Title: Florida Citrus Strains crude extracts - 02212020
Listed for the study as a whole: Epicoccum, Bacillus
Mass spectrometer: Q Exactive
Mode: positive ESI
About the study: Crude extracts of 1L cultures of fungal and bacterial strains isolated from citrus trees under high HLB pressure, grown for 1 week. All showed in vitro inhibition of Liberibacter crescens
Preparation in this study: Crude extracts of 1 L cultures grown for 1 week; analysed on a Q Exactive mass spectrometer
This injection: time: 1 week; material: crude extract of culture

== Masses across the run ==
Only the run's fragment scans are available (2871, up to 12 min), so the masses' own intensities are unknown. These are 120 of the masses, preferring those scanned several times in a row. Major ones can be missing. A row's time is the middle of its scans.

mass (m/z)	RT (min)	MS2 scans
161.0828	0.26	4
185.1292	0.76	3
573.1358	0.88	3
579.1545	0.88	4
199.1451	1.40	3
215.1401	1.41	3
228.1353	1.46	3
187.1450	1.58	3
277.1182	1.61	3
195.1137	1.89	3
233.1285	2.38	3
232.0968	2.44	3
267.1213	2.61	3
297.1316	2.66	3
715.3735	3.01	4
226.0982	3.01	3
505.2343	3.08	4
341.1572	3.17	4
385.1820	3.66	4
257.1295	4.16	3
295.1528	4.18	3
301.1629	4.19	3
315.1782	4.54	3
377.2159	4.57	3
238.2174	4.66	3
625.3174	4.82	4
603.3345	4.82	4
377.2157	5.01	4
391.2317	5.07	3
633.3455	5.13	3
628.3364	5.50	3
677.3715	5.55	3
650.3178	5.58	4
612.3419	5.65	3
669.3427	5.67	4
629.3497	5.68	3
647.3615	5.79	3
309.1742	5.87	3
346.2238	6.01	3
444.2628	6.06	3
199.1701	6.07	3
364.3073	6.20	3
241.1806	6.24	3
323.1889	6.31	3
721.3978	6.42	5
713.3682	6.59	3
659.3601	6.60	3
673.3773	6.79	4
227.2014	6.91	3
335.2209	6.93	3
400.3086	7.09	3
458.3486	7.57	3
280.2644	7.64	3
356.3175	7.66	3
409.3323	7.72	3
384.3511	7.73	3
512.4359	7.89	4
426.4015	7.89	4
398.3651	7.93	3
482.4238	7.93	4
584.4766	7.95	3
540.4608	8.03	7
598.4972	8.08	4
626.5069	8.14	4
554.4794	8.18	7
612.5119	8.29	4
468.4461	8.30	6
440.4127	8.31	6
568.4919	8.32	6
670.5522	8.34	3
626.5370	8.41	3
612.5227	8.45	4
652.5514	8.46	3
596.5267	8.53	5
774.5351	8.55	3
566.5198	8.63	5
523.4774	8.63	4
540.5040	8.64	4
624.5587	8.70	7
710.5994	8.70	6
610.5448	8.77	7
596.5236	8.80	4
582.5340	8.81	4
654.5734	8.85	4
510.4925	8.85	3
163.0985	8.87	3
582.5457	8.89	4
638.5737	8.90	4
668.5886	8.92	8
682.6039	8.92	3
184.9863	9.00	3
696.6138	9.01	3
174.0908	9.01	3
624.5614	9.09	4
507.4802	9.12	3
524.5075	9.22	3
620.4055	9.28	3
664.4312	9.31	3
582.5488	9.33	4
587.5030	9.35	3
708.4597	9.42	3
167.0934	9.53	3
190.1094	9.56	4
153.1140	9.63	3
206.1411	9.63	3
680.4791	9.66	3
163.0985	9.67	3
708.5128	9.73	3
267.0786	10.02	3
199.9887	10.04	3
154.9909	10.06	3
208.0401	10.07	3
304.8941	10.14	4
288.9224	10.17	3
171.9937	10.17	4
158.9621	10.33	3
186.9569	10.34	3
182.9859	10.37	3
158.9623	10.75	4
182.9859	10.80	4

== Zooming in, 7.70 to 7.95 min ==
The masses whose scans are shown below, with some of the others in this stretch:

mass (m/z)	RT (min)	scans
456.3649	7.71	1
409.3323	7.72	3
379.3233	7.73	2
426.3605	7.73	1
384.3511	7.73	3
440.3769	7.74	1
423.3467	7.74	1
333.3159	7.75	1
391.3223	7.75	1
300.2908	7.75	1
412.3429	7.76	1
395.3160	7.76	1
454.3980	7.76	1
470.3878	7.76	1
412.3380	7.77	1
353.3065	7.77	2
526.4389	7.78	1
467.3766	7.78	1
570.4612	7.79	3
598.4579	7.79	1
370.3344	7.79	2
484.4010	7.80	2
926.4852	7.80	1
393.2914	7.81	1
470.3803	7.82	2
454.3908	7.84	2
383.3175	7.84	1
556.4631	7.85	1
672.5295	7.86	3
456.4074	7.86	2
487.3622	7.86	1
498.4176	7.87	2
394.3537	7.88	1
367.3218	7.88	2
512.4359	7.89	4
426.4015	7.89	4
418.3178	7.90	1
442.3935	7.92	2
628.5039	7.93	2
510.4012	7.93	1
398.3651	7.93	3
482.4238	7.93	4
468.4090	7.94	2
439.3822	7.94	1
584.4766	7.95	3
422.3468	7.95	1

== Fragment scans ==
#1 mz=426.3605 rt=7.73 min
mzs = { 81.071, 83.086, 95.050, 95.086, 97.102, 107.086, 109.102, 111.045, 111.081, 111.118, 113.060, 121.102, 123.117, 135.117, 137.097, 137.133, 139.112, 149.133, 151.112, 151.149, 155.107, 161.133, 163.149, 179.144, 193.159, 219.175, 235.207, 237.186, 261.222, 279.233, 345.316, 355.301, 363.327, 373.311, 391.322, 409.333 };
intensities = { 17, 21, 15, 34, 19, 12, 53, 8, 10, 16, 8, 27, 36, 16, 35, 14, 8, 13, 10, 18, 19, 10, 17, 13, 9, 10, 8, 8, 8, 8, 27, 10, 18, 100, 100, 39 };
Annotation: Ion C25H48NO4+, likely [M+NH4]+ of C25H44O4; structure open. (p = 0.93).
Annotated peaks: m/z 409.333 C25H45O4+ (NH3 lost); m/z 391.322 C25H43O3+ (H2O + NH3 lost); m/z 373.311 C25H41O2+ (2 H2O + NH3 lost); m/z 363.327 C24H43O2+ (CH5NO2 lost); m/z 355.301 C25H39O+; m/z 345.316 C24H41O+; m/z 279.233 C18H31O2+ (C7H17NO2 lost); m/z 237.186 C15H25O2+ (C10H23NO2 lost); m/z 235.207 C16H27O+ (C9H21NO3 lost); m/z 219.175 C15H23O+; m/z 193.159 C13H21O+; m/z 179.144 C12H19O+; m/z 163.149 C12H19+; m/z 161.133 C12H17+; m/z 155.107 C9H15O2+; m/z 151.149 C11H19+; m/z 151.112 C10H15O+; m/z 149.133 C11H17+; m/z 139.112 C9H15O+; m/z 137.133 C10H17+; m/z 137.097 C9H13O+; m/z 135.117 C10H15+; m/z 123.117 C9H15+; m/z 121.102 C9H13+; m/z 113.060 C6H9O2+; m/z 111.118 C8H15+; m/z 111.081 C7H11O+; m/z 111.045 C6H7O2+; m/z 109.102 C8H13+; m/z 107.086 C8H11+; m/z 97.102 C7H13+; m/z 95.086 C7H11+; m/z 95.050 C6H7O+; m/z 83.086 C6H11+; m/z 81.071 C6H9+

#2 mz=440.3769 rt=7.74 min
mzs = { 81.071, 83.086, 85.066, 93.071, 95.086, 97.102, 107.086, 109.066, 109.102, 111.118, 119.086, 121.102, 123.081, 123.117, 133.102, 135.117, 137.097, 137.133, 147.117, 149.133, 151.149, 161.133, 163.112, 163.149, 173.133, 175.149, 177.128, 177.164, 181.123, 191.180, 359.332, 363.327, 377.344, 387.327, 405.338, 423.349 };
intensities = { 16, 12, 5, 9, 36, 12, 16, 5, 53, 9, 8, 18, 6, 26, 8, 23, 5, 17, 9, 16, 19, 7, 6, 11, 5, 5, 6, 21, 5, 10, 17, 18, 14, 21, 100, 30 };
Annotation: Ion C26H50NO4+, likely [M+NH4]+ of C26H46O4; structure open. (p = 0.95).
Annotated peaks: m/z 423.349 C26H47O4+ (NH3 lost); m/z 405.338 C26H45O3+ (H2O + NH3 lost); m/z 387.327 C26H43O2+ (2 H2O + NH3 lost); m/z 377.344 C25H45O2+ (CH5NO2 lost); m/z 363.327 C24H43O2+ (C2H7NO2 lost); m/z 359.332 C25H43O+; m/z 191.180 C14H23+; m/z 181.123 C11H17O2+; m/z 177.164 C13H21+; m/z 177.128 C12H17O+; m/z 175.149 C13H19+; m/z 173.133 C13H17+; m/z 163.149 C12H19+; m/z 163.112 C11H15O+; m/z 161.133 C12H17+; m/z 151.149 C11H19+; m/z 149.133 C11H17+; m/z 147.117 C11H15+; m/z 137.133 C10H17+; m/z 137.097 C9H13O+; m/z 135.117 C10H15+; m/z 133.102 C10H13+; m/z 123.117 C9H15+; m/z 123.081 C8H11O+; m/z 121.102 C9H13+; m/z 119.086 C9H11+; m/z 111.118 C8H15+; m/z 109.102 C8H13+; m/z 109.066 C7H9O+; m/z 107.086 C8H11+; m/z 97.102 C7H13+; m/z 95.086 C7H11+; m/z 93.071 C7H9+; m/z 85.066 C5H9O+; m/z 83.086 C6H11+; m/z 81.071 C6H9+

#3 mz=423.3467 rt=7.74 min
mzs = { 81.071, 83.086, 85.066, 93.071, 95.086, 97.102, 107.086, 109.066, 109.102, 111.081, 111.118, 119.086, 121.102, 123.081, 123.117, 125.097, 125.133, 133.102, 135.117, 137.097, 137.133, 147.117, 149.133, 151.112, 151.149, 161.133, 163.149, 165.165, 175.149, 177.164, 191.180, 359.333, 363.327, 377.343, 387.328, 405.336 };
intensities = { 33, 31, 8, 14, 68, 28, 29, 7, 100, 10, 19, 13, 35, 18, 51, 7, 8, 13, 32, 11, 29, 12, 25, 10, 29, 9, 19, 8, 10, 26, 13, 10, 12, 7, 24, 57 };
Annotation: Composition C26H47O4+; not identified further. (p = 0.94).
Annotated peaks: m/z 387.328 C26H43O2+ (2 H2O lost); m/z 377.343 C25H45O2+ (CH2O2 lost); m/z 363.327 C24H43O2+ (C2H4O2 lost); m/z 359.333 C25H43O+ (CH2O2 + H2O lost); m/z 191.180 C14H23+; m/z 177.164 C13H21+; m/z 175.149 C13H19+; m/z 165.165 C12H21+; m/z 163.149 C12H19+; m/z 161.133 C12H17+; m/z 151.149 C11H19+; m/z 151.112 C10H15O+; m/z 149.133 C11H17+; m/z 147.117 C11H15+; m/z 137.133 C10H17+; m/z 137.097 C9H13O+; m/z 135.117 C10H15+; m/z 133.102 C10H13+; m/z 125.133 C9H17+; m/z 125.097 C8H13O+; m/z 123.117 C9H15+; m/z 123.081 C8H11O+; m/z 121.102 C9H13+; m/z 119.086 C9H11+; m/z 111.118 C8H15+; m/z 111.081 C7H11O+; m/z 109.102 C8H13+; m/z 109.066 C7H9O+; m/z 107.086 C8H11+; m/z 97.102 C7H13+; m/z 95.086 C7H11+; m/z 93.071 C7H9+; m/z 85.066 C5H9O+; m/z 83.086 C6H11+; m/z 81.071 C6H9+

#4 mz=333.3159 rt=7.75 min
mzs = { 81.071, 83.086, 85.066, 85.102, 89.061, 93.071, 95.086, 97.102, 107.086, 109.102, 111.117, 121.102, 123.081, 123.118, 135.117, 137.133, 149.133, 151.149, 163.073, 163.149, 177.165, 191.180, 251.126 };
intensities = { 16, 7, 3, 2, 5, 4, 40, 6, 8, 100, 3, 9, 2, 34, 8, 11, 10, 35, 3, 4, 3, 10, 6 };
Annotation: Composition C23H41O+; not identified further. (p = 0.99).
Annotated peaks: m/z 191.180 C14H23+ (C9H18O lost); m/z 151.149 C11H19+ (C12H22O lost); m/z 149.133 C11H17+ (C12H24O lost); m/z 137.133 C10H17+ (C13H24O lost); m/z 135.117 C10H15+ (C13H26O lost); m/z 123.118 C9H15+; m/z 121.102 C9H13+; m/z 109.102 C8H13+; m/z 107.086 C8H11+; m/z 97.102 C7H13+; m/z 95.086 C7H11+; m/z 83.086 C6H11+; m/z 81.071 C6H9+

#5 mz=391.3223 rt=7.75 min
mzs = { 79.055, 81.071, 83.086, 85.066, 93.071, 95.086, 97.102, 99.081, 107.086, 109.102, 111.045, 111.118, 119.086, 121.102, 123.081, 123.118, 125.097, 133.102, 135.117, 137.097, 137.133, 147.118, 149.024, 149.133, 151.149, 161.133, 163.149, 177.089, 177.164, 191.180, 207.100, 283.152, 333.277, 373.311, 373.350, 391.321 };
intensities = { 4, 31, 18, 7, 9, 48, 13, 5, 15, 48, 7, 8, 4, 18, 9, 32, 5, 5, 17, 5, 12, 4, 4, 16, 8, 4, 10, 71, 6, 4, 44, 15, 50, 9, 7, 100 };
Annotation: Elutes with scan 1, and together they fit one molecule, C25H44O4, as [M+NH4]+ there and [M+H-H2O]+ here. The ion is then C25H43O3+.
Annotated peaks: m/z 391.321 C25H43O3+ precursor; m/z 373.311 C25H41O2+ (H2O lost); m/z 191.180 C14H23+; m/z 177.164 C13H21+; m/z 163.149 C12H19+; m/z 161.133 C12H17+; m/z 151.149 C11H19+; m/z 149.133 C11H17+; m/z 147.118 C11H15+; m/z 137.133 C10H17+; m/z 137.097 C9H13O+; m/z 135.117 C10H15+; m/z 133.102 C10H13+; m/z 125.097 C8H13O+; m/z 123.118 C9H15+; m/z 123.081 C8H11O+; m/z 121.102 C9H13+; m/z 119.086 C9H11+; m/z 111.118 C8H15+; m/z 111.045 C6H7O2+; m/z 109.102 C8H13+; m/z 107.086 C8H11+; m/z 99.081 C6H11O+; m/z 97.102 C7H13+; m/z 95.086 C7H11+; m/z 93.071 C7H9+; m/z 85.066 C5H9O+; m/z 83.086 C6H11+; m/z 81.071 C6H9+; m/z 79.055 C6H7+

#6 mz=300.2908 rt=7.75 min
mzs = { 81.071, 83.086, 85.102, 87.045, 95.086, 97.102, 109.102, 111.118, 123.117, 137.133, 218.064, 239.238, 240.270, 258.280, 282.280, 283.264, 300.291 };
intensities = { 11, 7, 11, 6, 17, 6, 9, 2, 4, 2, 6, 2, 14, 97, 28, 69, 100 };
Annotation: Ion C18H38NO2+, likely [M+H]+ of C18H37NO2; structure open. (p = 0.94). Likely class: Organonitrogen compounds.
Possible structures for C18H37NO2 [M+H]+ (probability): Palmitoylethanolamide, CCCCCCCCCCCCCCCC(=O)NCCO (0.12); something else (0.88)
Annotated peaks: m/z 300.291 C18H38NO2+ precursor; m/z 283.264 C18H35O2+ (NH3 lost); m/z 282.280 C18H36NO+ (H2O lost); m/z 258.280 C16H36NO+ (C2H2O lost); m/z 240.270 C16H34N+ (C2H4O2 lost); m/z 123.117 C9H15+; m/z 109.102 C8H13+; m/z 97.102 C7H13+; m/z 95.086 C7H11+; m/z 87.045 C4H7O2+; m/z 85.102 C6H13+; m/z 83.086 C6H11+; m/z 81.071 C6H9+

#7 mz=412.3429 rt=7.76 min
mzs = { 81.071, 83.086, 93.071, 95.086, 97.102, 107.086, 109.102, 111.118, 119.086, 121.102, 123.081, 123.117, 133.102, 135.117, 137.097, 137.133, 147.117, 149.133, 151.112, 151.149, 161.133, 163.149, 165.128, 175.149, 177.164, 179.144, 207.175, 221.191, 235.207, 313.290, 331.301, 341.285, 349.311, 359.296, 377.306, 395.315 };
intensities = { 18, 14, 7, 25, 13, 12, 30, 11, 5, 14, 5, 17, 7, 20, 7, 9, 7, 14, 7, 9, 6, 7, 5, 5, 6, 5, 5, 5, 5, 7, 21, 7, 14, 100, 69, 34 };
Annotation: Ion C24H46NO4+, likely [M+NH4]+ of C24H42O4; structure open. (p = 0.83).
Annotated peaks: m/z 377.306 C24H41O3+ (H2O + NH3 lost); m/z 359.296 C24H39O2+ (2 H2O + NH3 lost); m/z 349.311 C23H41O2+ (CH5NO2 lost); m/z 341.285 C24H37O+; m/z 331.301 C23H39O+; m/z 313.290 C23H37+; m/z 235.207 C16H27O+ (C8H19NO3 lost); m/z 221.191 C15H25O+ (C9H21NO3 lost); m/z 207.175 C14H23O+; m/z 179.144 C12H19O+; m/z 177.164 C13H21+; m/z 175.149 C13H19+; m/z 165.128 C11H17O+; m/z 163.149 C12H19+; m/z 161.133 C12H17+; m/z 151.149 C11H19+; m/z 151.112 C10H15O+; m/z 149.133 C11H17+; m/z 147.117 C11H15+; m/z 137.133 C10H17+; m/z 137.097 C9H13O+; m/z 135.117 C10H15+; m/z 133.102 C10H13+; m/z 123.117 C9H15+; m/z 123.081 C8H11O+; m/z 121.102 C9H13+; m/z 119.086 C9H11+; m/z 111.118 C8H15+; m/z 109.102 C8H13+; m/z 107.086 C8H11+; m/z 97.102 C7H13+; m/z 95.086 C7H11+; m/z 93.071 C7H9+; m/z 83.086 C6H11+; m/z 81.071 C6H9+

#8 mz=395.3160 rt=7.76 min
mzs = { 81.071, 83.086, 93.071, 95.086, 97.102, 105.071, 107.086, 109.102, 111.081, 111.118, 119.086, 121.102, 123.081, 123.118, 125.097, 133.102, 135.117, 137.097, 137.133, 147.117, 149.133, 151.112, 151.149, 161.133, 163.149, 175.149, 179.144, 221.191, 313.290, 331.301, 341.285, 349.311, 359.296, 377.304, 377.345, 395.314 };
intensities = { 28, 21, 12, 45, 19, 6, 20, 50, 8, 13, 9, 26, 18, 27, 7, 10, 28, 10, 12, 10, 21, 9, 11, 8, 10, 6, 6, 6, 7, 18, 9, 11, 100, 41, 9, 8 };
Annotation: Elutes with scan 7, and the two masses fit one molecule, C24H42O4, as [M+NH4]+ there and [M+H]+ here. That would make the ion C24H43O4+.
Annotated peaks: m/z 395.314 C24H43O4+ precursor; m/z 359.296 C24H39O2+ (2 H2O lost); m/z 341.285 C24H37O+ (3 H2O lost); m/z 331.301 C23H39O+ (CH2O2 + H2O lost); m/z 313.290 C23H37+; m/z 175.149 C13H19+; m/z 163.149 C12H19+; m/z 161.133 C12H17+; m/z 151.149 C11H19+; m/z 151.112 C10H15O+; m/z 149.133 C11H17+; m/z 147.117 C11H15+; m/z 137.133 C10H17+; m/z 137.097 C9H13O+; m/z 135.117 C10H15+; m/z 133.102 C10H13+; m/z 123.118 C9H15+; m/z 123.081 C8H11O+; m/z 121.102 C9H13+; m/z 119.086 C9H11+; m/z 111.118 C8H15+; m/z 109.102 C8H13+; m/z 107.086 C8H11+; m/z 105.071 C8H9+; m/z 97.102 C7H13+; m/z 95.086 C7H11+; m/z 93.071 C7H9+; m/z 83.086 C6H11+; m/z 81.071 C6H9+

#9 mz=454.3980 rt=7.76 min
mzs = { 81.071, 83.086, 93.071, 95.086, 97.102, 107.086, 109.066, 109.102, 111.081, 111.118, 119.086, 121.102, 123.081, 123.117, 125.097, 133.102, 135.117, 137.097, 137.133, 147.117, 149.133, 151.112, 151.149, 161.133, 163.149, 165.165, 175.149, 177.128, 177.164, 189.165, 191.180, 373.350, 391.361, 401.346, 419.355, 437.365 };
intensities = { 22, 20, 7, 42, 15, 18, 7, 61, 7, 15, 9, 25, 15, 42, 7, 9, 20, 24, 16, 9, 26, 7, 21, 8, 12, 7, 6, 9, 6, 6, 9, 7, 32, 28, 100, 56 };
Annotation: Fragments with one fitting formula: 165.165 C12H21+, 163.149 C12H19+, 161.133 C12H17+, 151.149 C11H19+, 151.112 C10H15O+, 149.133 C11H17+, 147.117 C11H15+, 137.133 C10H17+, 137.097 C9H13O+, 135.117 C10H15+, 133.102 C10H13+, 125.097 C8H13O+, 123.117 C9H15+, 123.081 C8H11O+, 121.102 C9H13+, 119.086 C9H11+, 111.118 C8H15+, 111.081 C7H11O+, 109.102 C8H13+, 109.066 C7H9O+, 107.086 C8H11+, 97.102 C7H13+, 95.086 C7H11+, 93.071 C7H9+, 83.086 C6H11+, 81.071 C6H9+.

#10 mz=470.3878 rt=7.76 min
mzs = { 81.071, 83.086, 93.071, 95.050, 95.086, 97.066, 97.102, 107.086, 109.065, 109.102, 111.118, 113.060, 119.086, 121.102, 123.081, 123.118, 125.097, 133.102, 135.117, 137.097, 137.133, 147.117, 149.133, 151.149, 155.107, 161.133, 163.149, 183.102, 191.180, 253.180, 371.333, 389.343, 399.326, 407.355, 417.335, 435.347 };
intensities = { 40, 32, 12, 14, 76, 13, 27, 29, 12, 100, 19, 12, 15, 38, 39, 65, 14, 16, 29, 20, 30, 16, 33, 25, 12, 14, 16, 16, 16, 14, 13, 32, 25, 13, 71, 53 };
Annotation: Ion C27H52NO5+, likely [M+NH4]+ of C27H48O5; structure open. (p = 0.98).
Annotated peaks: m/z 407.355 C26H47O3+ (CH5NO2 lost); m/z 399.326 C27H43O2+; m/z 389.343 C26H45O2+; m/z 371.333 C26H43O+; m/z 253.180 C15H25O3+; m/z 191.180 C14H23+; m/z 183.102 C10H15O3+; m/z 163.149 C12H19+; m/z 161.133 C12H17+; m/z 155.107 C9H15O2+; m/z 151.149 C11H19+; m/z 149.133 C11H17+; m/z 147.117 C11H15+; m/z 137.133 C10H17+; m/z 137.097 C9H13O+; m/z 135.117 C10H15+; m/z 133.102 C10H13+; m/z 125.097 C8H13O+; m/z 123.118 C9H15+; m/z 123.081 C8H11O+; m/z 121.102 C9H13+; m/z 119.086 C9H11+; m/z 113.060 C6H9O2+; m/z 111.118 C8H15+; m/z 109.102 C8H13+; m/z 109.065 C7H9O+; m/z 107.086 C8H11+; m/z 97.102 C7H13+; m/z 97.066 C6H9O+; m/z 95.086 C7H11+; m/z 95.050 C6H7O+; m/z 93.071 C7H9+; m/z 83.086 C6H11+; m/z 81.071 C6H9+

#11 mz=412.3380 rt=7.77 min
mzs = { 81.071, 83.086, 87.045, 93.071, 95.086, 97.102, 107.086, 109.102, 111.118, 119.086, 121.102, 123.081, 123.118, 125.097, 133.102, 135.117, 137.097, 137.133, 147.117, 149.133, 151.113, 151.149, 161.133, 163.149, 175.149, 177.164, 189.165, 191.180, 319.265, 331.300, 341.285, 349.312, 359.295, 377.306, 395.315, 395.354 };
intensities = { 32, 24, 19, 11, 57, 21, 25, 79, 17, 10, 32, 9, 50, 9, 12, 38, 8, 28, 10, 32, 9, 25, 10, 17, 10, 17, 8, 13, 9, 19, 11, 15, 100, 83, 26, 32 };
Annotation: Fragments with one fitting formula: 163.149 C12H19+, 161.133 C12H17+, 151.149 C11H19+, 151.113 C10H15O+, 149.133 C11H17+, 147.117 C11H15+, 137.133 C10H17+, 137.097 C9H13O+, 135.117 C10H15+, 133.102 C10H13+, 125.097 C8H13O+, 123.118 C9H15+, 123.081 C8H11O+, 121.102 C9H13+, 119.086 C9H11+, 111.118 C8H15+, 109.102 C8H13+, 107.086 C8H11+, 97.102 C7H13+, 95.086 C7H11+, 93.071 C7H9+, 87.045 C4H7O2+, 83.086 C6H11+, 81.071 C6H9+.

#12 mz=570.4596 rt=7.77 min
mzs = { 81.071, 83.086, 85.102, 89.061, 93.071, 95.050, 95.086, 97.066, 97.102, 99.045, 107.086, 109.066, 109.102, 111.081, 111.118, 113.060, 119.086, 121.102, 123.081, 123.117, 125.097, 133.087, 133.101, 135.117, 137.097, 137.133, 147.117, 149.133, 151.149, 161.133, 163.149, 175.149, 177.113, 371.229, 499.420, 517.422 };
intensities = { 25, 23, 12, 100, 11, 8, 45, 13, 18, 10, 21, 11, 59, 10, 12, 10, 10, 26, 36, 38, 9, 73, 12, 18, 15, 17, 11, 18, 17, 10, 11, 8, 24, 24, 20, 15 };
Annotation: Ion C29H64NO9+, likely [M+NH4]+ of C29H60O9; structure open. (p = 0.90). Likely class: Organooxygen compounds. This scan alone may not settle the call.
Possible structures for C29H60O9 [M+NH4]+ (probability): CCCCCCCCCCCC(C)OCCOCCOCCOCCOCCOCCOCCOCCO (0.23); CCCCCCCCCCCCCOCCOCCOCCOCCOCCOCCOCCOCCO (0.13); CCCCCCCCCCC(CC)OCCOCCOCCOCCOCCOCCOCCOCCO (in silico) (0.03); CCCCCCC(CCCCCC)OCCOCCOCCOCCOCCOCCOCCOCCO (in silico) (0.03); something else (0.58)
Annotated peaks: m/z 371.229 C16H35O9+ (C13H29N lost); m/z 177.113 C8H17O4+; m/z 175.149 C13H19+; m/z 163.149 C12H19+; m/z 161.133 C12H17+; m/z 151.149 C11H19+; m/z 149.133 C11H17+; m/z 147.117 C11H15+; m/z 137.133 C10H17+; m/z 137.097 C9H13O+; m/z 135.117 C10H15+; m/z 133.101 C10H13+; m/z 133.087 C6H13O3+; m/z 125.097 C8H13O+; m/z 123.117 C9H15+; m/z 123.081 C8H11O+; m/z 121.102 C9H13+; m/z 119.086 C9H11+; m/z 113.060 C6H9O2+; m/z 111.118 C8H15+; m/z 111.081 C7H11O+; m/z 109.102 C8H13+; m/z 109.066 C7H9O+; m/z 107.086 C8H11+; m/z 99.045 C5H7O2+; m/z 97.102 C7H13+; m/z 97.066 C6H9O+; m/z 95.086 C7H11+; m/z 95.050 C6H7O+; m/z 93.071 C7H9+; m/z 89.061 C4H9O2+; m/z 85.102 C6H13+; m/z 83.086 C6H11+; m/z 81.071 C6H9+

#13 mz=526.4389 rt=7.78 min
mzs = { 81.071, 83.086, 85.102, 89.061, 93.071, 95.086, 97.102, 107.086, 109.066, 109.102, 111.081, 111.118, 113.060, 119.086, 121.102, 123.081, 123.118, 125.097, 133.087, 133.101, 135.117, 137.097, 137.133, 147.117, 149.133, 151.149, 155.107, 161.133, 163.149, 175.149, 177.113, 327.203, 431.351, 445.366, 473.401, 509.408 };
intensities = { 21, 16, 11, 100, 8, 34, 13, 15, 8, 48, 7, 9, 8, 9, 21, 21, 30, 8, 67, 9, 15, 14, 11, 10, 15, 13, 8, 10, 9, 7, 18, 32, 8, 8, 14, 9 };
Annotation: Fragments with one fitting formula: 163.149 C12H19+, 161.133 C12H17+, 155.107 C9H15O2+, 151.149 C11H19+, 149.133 C11H17+, 147.117 C11H15+, 137.133 C10H17+, 137.097 C9H13O+, 135.117 C10H15+, 133.101 C10H13+, 133.087 C6H13O3+, 125.097 C8H13O+, 123.118 C9H15+, 123.081 C8H11O+, 121.102 C9H13+, 119.086 C9H11+, 113.060 C6H9O2+, 111.118 C8H15+, 111.081 C7H11O+, 109.102 C8H13+, 109.066 C7H9O+, 107.086 C8H11+, 97.102 C7H13+, 95.086 C7H11+, 93.071 C7H9+, 89.061 C4H9O2+, 85.102 C6H13+, 83.086 C6H11+, 81.071 C6H9+.

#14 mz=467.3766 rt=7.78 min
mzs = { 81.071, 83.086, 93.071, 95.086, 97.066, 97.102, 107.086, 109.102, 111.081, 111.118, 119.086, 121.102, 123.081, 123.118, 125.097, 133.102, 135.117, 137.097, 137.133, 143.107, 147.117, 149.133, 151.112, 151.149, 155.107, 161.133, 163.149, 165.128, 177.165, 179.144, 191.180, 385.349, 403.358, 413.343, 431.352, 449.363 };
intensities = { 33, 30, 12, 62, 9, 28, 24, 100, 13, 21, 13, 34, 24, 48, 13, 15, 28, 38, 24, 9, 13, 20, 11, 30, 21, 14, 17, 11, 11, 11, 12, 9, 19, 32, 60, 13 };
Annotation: Ion formula probably C28H51O5+. (p = 0.84).
Annotated peaks: m/z 413.343 C28H45O2+ (3 H2O lost); m/z 403.358 C27H47O2+ (CH2O2 + H2O lost); m/z 385.349 C27H45O+; m/z 191.180 C14H23+; m/z 179.144 C12H19O+; m/z 177.165 C13H21+; m/z 165.128 C11H17O+; m/z 163.149 C12H19+; m/z 161.133 C12H17+; m/z 155.107 C9H15O2+; m/z 151.149 C11H19+; m/z 151.112 C10H15O+; m/z 149.133 C11H17+; m/z 147.117 C11H15+; m/z 143.107 C8H15O2+; m/z 137.133 C10H17+; m/z 137.097 C9H13O+; m/z 135.117 C10H15+; m/z 133.102 C10H13+; m/z 125.097 C8H13O+; m/z 123.118 C9H15+; m/z 123.081 C8H11O+; m/z 121.102 C9H13+; m/z 119.086 C9H11+; m/z 111.118 C8H15+; m/z 111.081 C7H11O+; m/z 109.102 C8H13+; m/z 107.086 C8H11+; m/z 97.102 C7H13+; m/z 97.066 C6H9O+; m/z 95.086 C7H11+; m/z 93.071 C7H9+; m/z 83.086 C6H11+; m/z 81.071 C6H9+

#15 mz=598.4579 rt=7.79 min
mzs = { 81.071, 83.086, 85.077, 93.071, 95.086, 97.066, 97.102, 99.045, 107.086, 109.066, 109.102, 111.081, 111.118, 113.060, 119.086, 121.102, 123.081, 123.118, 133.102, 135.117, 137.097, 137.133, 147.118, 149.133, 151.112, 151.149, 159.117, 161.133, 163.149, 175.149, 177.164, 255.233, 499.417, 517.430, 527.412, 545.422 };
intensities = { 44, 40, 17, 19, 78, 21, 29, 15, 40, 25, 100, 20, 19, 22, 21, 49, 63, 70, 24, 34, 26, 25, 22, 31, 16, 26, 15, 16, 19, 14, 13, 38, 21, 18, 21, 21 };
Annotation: Fragments with one fitting formula: 163.149 C12H19+, 161.133 C12H17+, 159.117 C12H15+, 151.149 C11H19+, 151.112 C10H15O+, 149.133 C11H17+, 147.118 C11H15+, 137.133 C10H17+, 137.097 C9H13O+, 135.117 C10H15+, 133.102 C10H13+, 123.118 C9H15+, 123.081 C8H11O+, 121.102 C9H13+, 119.086 C9H11+, 113.060 C6H9O2+, 111.118 C8H15+, 111.081 C7H11O+, 109.102 C8H13+, 109.066 C7H9O+, 107.086 C8H11+, 99.045 C5H7O2+, 97.102 C7H13+, 97.066 C6H9O+, 95.086 C7H11+, 93.071 C7H9+, 85.077 C4H9N2+, 83.086 C6H11+, 81.071 C6H9+.

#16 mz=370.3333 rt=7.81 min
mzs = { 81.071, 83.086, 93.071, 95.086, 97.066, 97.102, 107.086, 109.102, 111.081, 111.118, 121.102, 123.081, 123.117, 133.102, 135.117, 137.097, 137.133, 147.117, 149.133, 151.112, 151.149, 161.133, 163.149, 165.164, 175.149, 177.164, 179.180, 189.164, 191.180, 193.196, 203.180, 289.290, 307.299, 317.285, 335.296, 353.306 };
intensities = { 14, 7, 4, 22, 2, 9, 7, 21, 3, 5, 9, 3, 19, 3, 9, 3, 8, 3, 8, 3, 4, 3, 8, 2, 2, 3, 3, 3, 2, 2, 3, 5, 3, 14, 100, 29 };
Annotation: Ion C22H44NO3+, likely [M+NH4]+ of C22H40O3; structure open. (p = 0.92).
Annotated peaks: m/z 353.306 C22H41O3+ (NH3 lost); m/z 335.296 C22H39O2+ (H2O + NH3 lost); m/z 317.285 C22H37O+ (2 H2O + NH3 lost); m/z 289.290 C21H37+; m/z 163.149 C12H19+; m/z 149.133 C11H17+; m/z 137.133 C10H17+; m/z 135.117 C10H15+; m/z 123.117 C9H15+; m/z 121.102 C9H13+; m/z 111.118 C8H15+; m/z 109.102 C8H13+; m/z 107.086 C8H11+; m/z 97.102 C7H13+; m/z 95.086 C7H11+; m/z 83.086 C6H11+; m/z 81.071 C6H9+

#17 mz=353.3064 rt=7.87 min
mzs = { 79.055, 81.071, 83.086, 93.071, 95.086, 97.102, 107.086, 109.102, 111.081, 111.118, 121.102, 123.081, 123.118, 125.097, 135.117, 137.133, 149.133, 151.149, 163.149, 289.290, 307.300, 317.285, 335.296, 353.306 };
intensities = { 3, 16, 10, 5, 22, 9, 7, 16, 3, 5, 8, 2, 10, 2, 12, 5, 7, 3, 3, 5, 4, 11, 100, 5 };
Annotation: Elutes with scan 16, and together they fit one molecule, C22H40O3, as [M+NH4]+ there and [M+H]+ here. So this ion is probably C22H41O3+.
Annotated peaks: m/z 353.306 C22H41O3+ precursor; m/z 335.296 C22H39O2+ (H2O lost); m/z 317.285 C22H37O+ (2 H2O lost); m/z 163.149 C12H19+ (C10H22O3 lost); m/z 151.149 C11H19+; m/z 149.133 C11H17+; m/z 137.133 C10H17+; m/z 135.117 C10H15+; m/z 125.097 C8H13O+; m/z 123.118 C9H15+; m/z 123.081 C8H11O+; m/z 121.102 C9H13+; m/z 111.118 C8H15+; m/z 111.081 C7H11O+; m/z 109.102 C8H13+; m/z 107.086 C8H11+; m/z 97.102 C7H13+; m/z 95.086 C7H11+; m/z 93.071 C7H9+; m/z 83.086 C6H11+; m/z 81.071 C6H9+

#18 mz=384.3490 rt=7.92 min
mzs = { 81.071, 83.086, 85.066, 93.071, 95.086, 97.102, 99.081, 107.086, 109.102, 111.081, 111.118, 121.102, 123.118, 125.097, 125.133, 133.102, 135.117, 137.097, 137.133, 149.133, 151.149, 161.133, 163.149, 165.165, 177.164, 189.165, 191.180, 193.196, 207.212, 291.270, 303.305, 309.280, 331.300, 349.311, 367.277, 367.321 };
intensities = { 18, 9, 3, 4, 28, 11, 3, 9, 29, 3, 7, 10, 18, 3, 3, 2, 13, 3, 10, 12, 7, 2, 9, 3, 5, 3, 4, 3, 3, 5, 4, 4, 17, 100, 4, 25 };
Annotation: Ion C23H46NO3+, likely [M+NH4]+ of C23H42O3; structure open. (p = 0.94).
Annotated peaks: m/z 367.321 C23H43O3+ (NH3 lost); m/z 349.311 C23H41O2+ (H2O + NH3 lost); m/z 331.300 C23H39O+ (2 H2O + NH3 lost); m/z 291.270 C20H35O+; m/z 177.164 C13H21+; m/z 163.149 C12H19+; m/z 151.149 C11H19+; m/z 149.133 C11H17+; m/z 137.133 C10H17+; m/z 135.117 C10H15+; m/z 123.118 C9H15+; m/z 121.102 C9H13+; m/z 111.118 C8H15+; m/z 109.102 C8H13+; m/z 107.086 C8H11+; m/z 97.102 C7H13+; m/z 95.086 C7H11+; m/z 83.086 C6H11+; m/z 81.071 C6H9+

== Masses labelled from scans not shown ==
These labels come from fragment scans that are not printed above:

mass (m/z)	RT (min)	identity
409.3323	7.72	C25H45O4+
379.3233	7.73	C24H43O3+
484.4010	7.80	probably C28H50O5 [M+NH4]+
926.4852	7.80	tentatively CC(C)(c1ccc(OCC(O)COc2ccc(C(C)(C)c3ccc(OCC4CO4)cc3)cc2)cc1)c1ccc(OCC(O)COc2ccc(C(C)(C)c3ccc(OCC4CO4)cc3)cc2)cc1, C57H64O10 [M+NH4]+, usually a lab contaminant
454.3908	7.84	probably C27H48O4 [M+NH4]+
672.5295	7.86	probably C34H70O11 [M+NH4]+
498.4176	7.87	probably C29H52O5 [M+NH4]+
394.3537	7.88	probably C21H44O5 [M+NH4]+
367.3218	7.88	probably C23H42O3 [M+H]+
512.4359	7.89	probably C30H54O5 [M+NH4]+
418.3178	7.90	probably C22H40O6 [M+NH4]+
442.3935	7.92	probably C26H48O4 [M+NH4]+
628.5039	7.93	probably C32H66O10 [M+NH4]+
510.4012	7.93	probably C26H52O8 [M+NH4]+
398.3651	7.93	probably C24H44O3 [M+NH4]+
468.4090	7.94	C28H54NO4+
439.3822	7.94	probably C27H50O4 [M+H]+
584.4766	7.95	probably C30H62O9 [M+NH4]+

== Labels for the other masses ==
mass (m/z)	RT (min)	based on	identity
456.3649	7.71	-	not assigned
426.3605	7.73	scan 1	probably C25H44O4 [M+NH4]+
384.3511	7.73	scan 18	probably C23H42O3 [M+NH4]+
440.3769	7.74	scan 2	probably C26H46O4 [M+NH4]+
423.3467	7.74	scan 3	C26H47O4+
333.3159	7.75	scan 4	C23H41O+
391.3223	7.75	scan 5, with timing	probably [M+H-H2O]+ of the molecule that gives 426.3605 (C25H44O4)
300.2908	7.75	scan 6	probably C18H37NO2 [M+H]+
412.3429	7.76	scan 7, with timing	probably [M+NH4]+ of the molecule that gives 395.3160 (C24H42O4)
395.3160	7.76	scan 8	probably C24H42O4 [M+H]+
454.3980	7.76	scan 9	not assigned
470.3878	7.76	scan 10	probably C27H48O5 [M+NH4]+
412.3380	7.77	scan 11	not assigned
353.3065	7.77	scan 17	probably C22H40O3 [M+H]+
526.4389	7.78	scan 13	not assigned
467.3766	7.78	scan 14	tentatively C28H51O5+
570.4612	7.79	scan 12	probably C29H60O9 [M+NH4]+
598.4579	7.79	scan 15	not assigned
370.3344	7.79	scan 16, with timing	probably [M+NH4]+ of the molecule that gives 353.3065 (C22H40O3)
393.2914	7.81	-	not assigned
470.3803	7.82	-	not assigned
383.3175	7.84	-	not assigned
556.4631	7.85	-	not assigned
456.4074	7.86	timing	probably [M+NH4]+ of the molecule that gives 439.3822 (C27H50O4)
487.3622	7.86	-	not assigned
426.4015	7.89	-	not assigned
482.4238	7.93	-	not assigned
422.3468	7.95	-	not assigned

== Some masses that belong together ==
- At 7.73 min, 2 masses probably come from one molecule, C25H44O4: 426.3605 [M+NH4]+ and 391.3223 [M+H-H2O]+.
- At 7.76 min, 2 masses probably come from one molecule, C24H42O4: 395.3160 [M+H]+ and 412.3429 [M+NH4]+.
- At 7.77 min, 2 masses probably come from one molecule, C22H40O3: 353.3065 [M+H]+ and 370.3344 [M+NH4]+.
- At 7.94 min, 2 masses probably come from one molecule, C27H50O4: 439.3822 [M+H]+ and 456.4074 [M+NH4]+.